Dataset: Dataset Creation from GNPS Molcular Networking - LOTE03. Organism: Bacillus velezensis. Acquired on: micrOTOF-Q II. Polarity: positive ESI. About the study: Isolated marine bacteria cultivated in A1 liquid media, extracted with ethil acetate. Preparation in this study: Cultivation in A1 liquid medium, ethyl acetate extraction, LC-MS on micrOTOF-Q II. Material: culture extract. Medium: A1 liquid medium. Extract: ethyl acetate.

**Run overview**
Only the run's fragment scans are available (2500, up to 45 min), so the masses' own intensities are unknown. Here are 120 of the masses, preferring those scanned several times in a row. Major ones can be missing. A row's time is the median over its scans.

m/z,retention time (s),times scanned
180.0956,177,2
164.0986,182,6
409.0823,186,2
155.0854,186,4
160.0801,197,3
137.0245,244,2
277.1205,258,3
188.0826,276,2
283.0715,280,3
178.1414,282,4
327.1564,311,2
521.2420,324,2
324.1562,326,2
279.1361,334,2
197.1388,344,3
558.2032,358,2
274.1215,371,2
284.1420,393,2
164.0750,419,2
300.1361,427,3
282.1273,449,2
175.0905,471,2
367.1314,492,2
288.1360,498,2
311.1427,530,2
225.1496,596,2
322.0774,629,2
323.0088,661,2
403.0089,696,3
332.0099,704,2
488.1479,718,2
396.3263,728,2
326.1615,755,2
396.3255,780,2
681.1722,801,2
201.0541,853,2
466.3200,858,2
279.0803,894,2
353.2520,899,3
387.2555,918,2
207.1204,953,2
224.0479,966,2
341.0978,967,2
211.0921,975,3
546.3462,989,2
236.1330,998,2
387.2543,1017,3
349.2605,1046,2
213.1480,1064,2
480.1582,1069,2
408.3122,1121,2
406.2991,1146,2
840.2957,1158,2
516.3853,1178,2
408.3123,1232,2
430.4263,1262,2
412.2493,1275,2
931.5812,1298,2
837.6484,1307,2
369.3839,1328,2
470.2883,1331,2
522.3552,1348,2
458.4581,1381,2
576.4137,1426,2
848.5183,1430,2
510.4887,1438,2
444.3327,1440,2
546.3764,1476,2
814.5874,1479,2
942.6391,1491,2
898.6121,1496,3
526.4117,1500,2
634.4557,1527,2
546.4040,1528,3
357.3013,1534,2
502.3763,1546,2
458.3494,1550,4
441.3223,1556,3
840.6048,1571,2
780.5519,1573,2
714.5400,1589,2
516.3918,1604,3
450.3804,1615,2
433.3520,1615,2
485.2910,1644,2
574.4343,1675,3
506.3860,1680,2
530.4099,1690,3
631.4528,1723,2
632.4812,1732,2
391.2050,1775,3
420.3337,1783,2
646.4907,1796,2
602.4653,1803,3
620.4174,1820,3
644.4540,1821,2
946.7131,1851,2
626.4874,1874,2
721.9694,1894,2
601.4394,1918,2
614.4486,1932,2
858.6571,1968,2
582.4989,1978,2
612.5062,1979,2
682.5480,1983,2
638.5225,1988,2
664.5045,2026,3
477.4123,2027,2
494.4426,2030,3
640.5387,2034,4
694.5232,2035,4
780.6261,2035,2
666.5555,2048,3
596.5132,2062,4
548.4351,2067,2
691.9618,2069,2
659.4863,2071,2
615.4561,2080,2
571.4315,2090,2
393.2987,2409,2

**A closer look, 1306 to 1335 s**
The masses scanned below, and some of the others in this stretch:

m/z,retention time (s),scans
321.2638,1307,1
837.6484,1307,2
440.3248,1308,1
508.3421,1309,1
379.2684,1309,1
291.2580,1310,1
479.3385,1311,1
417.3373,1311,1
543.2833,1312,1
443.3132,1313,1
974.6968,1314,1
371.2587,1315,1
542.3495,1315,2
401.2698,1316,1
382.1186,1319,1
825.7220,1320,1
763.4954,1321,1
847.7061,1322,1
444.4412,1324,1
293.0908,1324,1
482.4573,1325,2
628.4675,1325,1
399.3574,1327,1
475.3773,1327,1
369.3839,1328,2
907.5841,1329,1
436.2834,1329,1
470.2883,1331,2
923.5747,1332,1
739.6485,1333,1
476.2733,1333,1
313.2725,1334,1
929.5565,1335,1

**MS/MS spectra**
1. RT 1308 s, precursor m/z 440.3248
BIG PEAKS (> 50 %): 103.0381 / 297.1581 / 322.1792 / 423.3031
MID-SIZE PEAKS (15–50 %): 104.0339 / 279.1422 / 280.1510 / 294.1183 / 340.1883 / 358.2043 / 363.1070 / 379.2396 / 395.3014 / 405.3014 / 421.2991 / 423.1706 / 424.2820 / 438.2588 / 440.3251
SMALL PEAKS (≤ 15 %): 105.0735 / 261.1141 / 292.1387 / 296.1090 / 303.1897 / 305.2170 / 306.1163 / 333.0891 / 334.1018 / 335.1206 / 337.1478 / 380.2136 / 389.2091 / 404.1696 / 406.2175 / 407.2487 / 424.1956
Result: Precursor loses CH3NO to 395.3014. Fragments with one fitting formula: 104.0339 C3H6NO3+, 103.0381 C4H7O3+. No formula scored well. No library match.

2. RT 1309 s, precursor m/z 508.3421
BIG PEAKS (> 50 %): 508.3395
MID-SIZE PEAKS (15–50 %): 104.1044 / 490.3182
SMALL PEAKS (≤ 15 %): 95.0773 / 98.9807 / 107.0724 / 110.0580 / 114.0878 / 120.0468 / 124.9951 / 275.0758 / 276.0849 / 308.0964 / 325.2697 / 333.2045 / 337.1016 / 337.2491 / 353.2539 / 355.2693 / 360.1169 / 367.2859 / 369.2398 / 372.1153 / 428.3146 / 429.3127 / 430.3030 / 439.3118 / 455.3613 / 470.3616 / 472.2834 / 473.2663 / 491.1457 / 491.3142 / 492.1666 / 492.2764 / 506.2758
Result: Precursor loses NH3 to 491.3142. No formula scored well. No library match.

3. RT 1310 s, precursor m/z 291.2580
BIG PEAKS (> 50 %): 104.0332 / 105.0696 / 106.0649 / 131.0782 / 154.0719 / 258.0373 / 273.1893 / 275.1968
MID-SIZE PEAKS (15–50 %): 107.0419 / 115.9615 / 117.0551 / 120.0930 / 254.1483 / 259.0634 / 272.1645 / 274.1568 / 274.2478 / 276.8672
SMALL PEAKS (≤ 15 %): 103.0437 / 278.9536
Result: No formula scored well. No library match.

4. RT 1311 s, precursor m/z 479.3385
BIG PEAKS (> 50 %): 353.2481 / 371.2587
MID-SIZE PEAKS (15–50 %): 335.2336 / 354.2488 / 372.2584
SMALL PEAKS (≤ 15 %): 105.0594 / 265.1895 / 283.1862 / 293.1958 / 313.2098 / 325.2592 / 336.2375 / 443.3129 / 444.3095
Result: C28H47O6+; most likely C28H46O6 as [M+H]+. No structure assigned. Much of the strong signal is not assigned to this ion.

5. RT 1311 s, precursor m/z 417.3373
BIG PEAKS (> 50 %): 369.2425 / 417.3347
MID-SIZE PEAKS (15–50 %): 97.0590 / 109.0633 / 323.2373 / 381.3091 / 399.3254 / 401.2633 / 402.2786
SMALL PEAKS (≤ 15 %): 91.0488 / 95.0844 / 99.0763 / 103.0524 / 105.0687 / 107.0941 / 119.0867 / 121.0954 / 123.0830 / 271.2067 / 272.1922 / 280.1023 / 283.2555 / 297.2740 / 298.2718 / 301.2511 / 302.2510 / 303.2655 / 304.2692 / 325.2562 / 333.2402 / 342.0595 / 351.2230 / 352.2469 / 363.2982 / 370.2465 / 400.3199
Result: Ion formula C27H45O3+; adduct and structure open. Much of the strong signal is not assigned to this ion.

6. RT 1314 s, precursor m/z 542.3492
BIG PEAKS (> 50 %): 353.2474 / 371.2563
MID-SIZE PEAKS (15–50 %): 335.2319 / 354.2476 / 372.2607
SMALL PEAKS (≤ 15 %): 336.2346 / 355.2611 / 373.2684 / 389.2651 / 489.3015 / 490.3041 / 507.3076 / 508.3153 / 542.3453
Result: C32H48NO6+; most likely C32H44O6 as [M+NH4]+. No structure assigned. Class: Steroids and steroid derivatives.
Peak formulas, by exact mass: m/z 353.2474 C24H33O2+; m/z 371.2563 C24H35O3+; m/z 489.3015 C32H41O4+; m/z 507.3076 C32H43O5+; m/z 542.3453 precursor

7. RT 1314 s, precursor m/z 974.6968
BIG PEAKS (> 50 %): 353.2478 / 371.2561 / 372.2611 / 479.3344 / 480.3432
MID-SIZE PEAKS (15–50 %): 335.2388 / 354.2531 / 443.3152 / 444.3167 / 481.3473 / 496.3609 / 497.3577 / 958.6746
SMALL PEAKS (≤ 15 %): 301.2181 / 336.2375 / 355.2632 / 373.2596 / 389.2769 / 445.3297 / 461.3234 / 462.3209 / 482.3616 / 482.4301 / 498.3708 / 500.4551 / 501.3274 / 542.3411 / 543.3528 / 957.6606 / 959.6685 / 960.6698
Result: Appears at about the same time as scan 4, and the two masses fit one molecule, C28H46O6, as [M+H]+ there and [2M+NH4]+ here. So this ion is probably C56H96NO12+.
Peak formulas, by exact mass: m/z 301.2181 C20H29O2+; m/z 335.2388 C24H31O+; m/z 336.2375 C16H34NO6+; m/z 353.2478 C24H33O2+; m/z 354.2531 C24H34O2+•; m/z 355.2632 C24H35O2+; m/z 371.2561 C24H35O3+; m/z 443.3152 C28H43O4+; m/z 445.3297 C28H45O4+; m/z 462.3209 C27H44NO5+; m/z 480.3432 C28H48O6+•; m/z 482.3616 C31H48NO3+; m/z 501.3274 C23H49O11+; m/z 957.6606 C56H93O12+; m/z 958.6746 C56H94O12+•; m/z 959.6685 C55H93NO12+•

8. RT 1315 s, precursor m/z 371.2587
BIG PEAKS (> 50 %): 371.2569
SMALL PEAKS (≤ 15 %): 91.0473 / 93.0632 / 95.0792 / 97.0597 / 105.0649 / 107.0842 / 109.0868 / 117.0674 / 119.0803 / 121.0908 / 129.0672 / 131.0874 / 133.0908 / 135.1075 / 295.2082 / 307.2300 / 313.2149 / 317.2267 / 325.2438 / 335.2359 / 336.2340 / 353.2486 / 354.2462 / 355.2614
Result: Ion formula C24H35O3+; adduct and structure open.

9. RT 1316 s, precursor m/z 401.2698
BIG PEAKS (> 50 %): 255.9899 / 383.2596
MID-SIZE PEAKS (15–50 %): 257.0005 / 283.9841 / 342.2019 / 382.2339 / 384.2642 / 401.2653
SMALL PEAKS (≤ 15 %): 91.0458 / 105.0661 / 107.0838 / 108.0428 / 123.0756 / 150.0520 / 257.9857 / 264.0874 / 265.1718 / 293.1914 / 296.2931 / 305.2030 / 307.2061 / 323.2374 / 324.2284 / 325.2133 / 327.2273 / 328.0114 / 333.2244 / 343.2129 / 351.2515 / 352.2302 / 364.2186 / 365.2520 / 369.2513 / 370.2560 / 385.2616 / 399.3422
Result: Best ion formula, uncertain: C25H37O4+.

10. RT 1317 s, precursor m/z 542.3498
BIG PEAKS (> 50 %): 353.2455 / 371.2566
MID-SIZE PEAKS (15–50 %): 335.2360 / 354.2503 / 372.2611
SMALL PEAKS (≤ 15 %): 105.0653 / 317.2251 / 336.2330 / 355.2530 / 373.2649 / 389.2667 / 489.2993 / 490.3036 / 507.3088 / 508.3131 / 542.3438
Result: C32H48NO6+; most likely C32H44O6 as [M+NH4]+. No structure assigned. Class: Steroids and steroid derivatives.
Peak formulas, by exact mass: m/z 335.2360 C24H31O+; m/z 353.2455 C24H33O2+; m/z 371.2566 C24H35O3+; m/z 389.2667 C24H37O4+; m/z 489.2993 C32H41O4+; m/z 507.3088 C32H43O5+; m/z 542.3438 precursor

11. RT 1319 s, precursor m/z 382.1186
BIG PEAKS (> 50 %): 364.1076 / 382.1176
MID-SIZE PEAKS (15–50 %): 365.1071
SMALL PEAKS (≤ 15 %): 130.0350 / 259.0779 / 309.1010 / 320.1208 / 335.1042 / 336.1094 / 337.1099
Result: C23H16N3O3+; most likely C23H15N3O3 as [M+H]+. No structure assigned.
Peak formulas, by exact mass: m/z 309.1010 C21H13N2O+; m/z 364.1076 C23H14N3O2+; m/z 382.1176 precursor

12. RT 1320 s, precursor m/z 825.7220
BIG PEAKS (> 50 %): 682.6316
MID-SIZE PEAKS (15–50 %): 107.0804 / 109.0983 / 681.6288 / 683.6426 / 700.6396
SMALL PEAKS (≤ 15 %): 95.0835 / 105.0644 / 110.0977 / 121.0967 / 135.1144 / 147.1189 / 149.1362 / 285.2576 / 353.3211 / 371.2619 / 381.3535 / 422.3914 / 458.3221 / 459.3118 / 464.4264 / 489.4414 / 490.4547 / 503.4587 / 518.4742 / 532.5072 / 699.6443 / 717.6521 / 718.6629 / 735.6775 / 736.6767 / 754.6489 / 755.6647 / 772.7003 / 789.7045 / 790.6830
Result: Fragments with one fitting formula: 121.0967 C4H13N2O2+, 107.0804 C3H11N2O2+. No formula scored well. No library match.

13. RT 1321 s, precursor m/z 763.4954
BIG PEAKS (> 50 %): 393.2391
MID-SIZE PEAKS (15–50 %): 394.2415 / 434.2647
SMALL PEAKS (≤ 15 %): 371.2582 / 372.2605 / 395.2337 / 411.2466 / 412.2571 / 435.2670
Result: Best ion formula, uncertain: C48H68NaO6+. Class: Steroids and steroid derivatives.
Peak formulas, by exact mass: m/z 393.2391 C24H34NaO3+; m/z 395.2337 C27H32NaO+

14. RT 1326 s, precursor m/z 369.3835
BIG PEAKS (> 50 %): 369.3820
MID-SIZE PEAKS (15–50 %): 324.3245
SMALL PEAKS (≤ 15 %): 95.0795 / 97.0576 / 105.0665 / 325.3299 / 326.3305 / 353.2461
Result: Precursor loses C2H7N to 324.3245. Tentative formulas, best first: C23H49N2O+, score 0.14. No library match.

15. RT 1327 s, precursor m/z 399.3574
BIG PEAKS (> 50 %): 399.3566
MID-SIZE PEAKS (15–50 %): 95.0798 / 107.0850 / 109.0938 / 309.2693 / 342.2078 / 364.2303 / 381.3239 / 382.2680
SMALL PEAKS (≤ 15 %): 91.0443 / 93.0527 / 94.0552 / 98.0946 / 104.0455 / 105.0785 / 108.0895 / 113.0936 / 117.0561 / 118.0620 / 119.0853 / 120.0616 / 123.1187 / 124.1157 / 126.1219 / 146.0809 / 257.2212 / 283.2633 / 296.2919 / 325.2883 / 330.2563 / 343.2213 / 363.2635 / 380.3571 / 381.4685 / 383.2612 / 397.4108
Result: Fragments with one fitting formula: 146.0809 C6H12NO3+, 119.0853 C9H11+. No formula scored well. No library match.

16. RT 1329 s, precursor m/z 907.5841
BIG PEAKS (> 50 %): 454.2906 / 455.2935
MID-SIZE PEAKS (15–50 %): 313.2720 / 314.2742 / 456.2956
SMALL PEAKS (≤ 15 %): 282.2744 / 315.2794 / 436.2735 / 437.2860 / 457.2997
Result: Ion formula C42H89N2O14P2+; adduct and structure open. Class: Glycerophospholipids.
Peak formulas, by exact mass: m/z 313.2720 C19H37O3+; m/z 436.2735 C21H44NO4P2+

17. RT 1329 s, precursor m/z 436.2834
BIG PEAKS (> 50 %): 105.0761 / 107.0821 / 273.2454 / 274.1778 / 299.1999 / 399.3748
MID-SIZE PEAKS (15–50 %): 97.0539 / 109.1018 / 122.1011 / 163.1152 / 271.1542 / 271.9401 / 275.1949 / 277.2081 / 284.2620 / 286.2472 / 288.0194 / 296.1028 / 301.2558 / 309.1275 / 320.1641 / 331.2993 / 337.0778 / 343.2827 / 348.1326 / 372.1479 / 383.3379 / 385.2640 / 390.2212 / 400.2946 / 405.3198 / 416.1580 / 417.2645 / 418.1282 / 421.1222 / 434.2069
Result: Best ion formula, uncertain: C21H43NO6P+. Another ion of the same compound would help confirm this. Much of the strong signal is not assigned to this ion.

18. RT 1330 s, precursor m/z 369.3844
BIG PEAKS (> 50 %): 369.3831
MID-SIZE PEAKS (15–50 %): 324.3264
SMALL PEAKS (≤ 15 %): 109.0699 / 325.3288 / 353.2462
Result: Best ion formula, uncertain: C23H49N2O+. This scan alone may not settle the call.
Peak formulas, by exact mass: m/z 324.3264 C21H42NO+; m/z 369.3831 precursor
Possible structures for C23H48N2O [M+H]+ (probability): Stearamidopropyl dimethylamine, CCCCCCCCCCCCCCCCCC(=O)NCCCN(C)C, p=18%; N-[3-(dimethylamino)propyl]-16-methylheptadecanamide, CC(C)CCCCCCCCCCCCCCC(=O)NCCCN(C)C, p=9%; something else, p=73%

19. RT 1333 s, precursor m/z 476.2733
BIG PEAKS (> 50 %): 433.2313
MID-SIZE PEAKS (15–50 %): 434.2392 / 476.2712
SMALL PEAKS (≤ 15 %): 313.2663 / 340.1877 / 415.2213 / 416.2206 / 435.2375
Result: Tentatively the lipid LPE 16:0 (C21H44NO7P, [M+Na]+).
Peak formulas, by exact mass: m/z 415.2213 C19H37NaO6P+; m/z 433.2313 C19H39NaO7P+; m/z 476.2712 precursor

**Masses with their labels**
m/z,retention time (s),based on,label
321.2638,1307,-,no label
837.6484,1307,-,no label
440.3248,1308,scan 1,no label
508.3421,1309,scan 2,no label
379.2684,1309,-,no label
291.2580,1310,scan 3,no label
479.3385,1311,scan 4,probably C28H46O6 [M+H]+ (the spectrum may be mixed)
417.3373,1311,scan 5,probably C27H45O3+ (the spectrum may be mixed)
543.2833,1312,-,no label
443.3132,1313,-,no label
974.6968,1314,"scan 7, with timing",probably [2M+NH4]+ of the molecule that gives 479.3385 (C28H46O6)
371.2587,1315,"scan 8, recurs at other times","probably C24H35O3+ (perhaps background, or a peak's tail)"
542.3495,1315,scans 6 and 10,probably C32H44O6 [M+NH4]+
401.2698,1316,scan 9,tentatively C25H37O4+
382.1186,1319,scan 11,probably C23H15N3O3 [M+H]+
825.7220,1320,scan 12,no label
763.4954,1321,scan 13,tentatively C48H68NaO6+
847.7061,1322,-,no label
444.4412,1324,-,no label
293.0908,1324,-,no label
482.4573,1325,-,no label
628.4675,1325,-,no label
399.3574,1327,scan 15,no label
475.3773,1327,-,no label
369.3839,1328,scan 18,tentatively C23H49N2O+
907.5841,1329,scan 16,C42H89N2O14P2+
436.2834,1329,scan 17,tentatively C21H43NO6P+ (the spectrum may be mixed)
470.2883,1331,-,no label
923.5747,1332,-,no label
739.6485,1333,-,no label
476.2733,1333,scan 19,"tentatively LPE 16:0, C21H44NO7P [M+Na]+"
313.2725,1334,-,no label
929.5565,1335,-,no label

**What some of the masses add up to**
- At 1311 s, 2 masses probably come from one molecule, C28H46O6: 479.3385 [M+H]+ and 974.6968 [2M+NH4]+.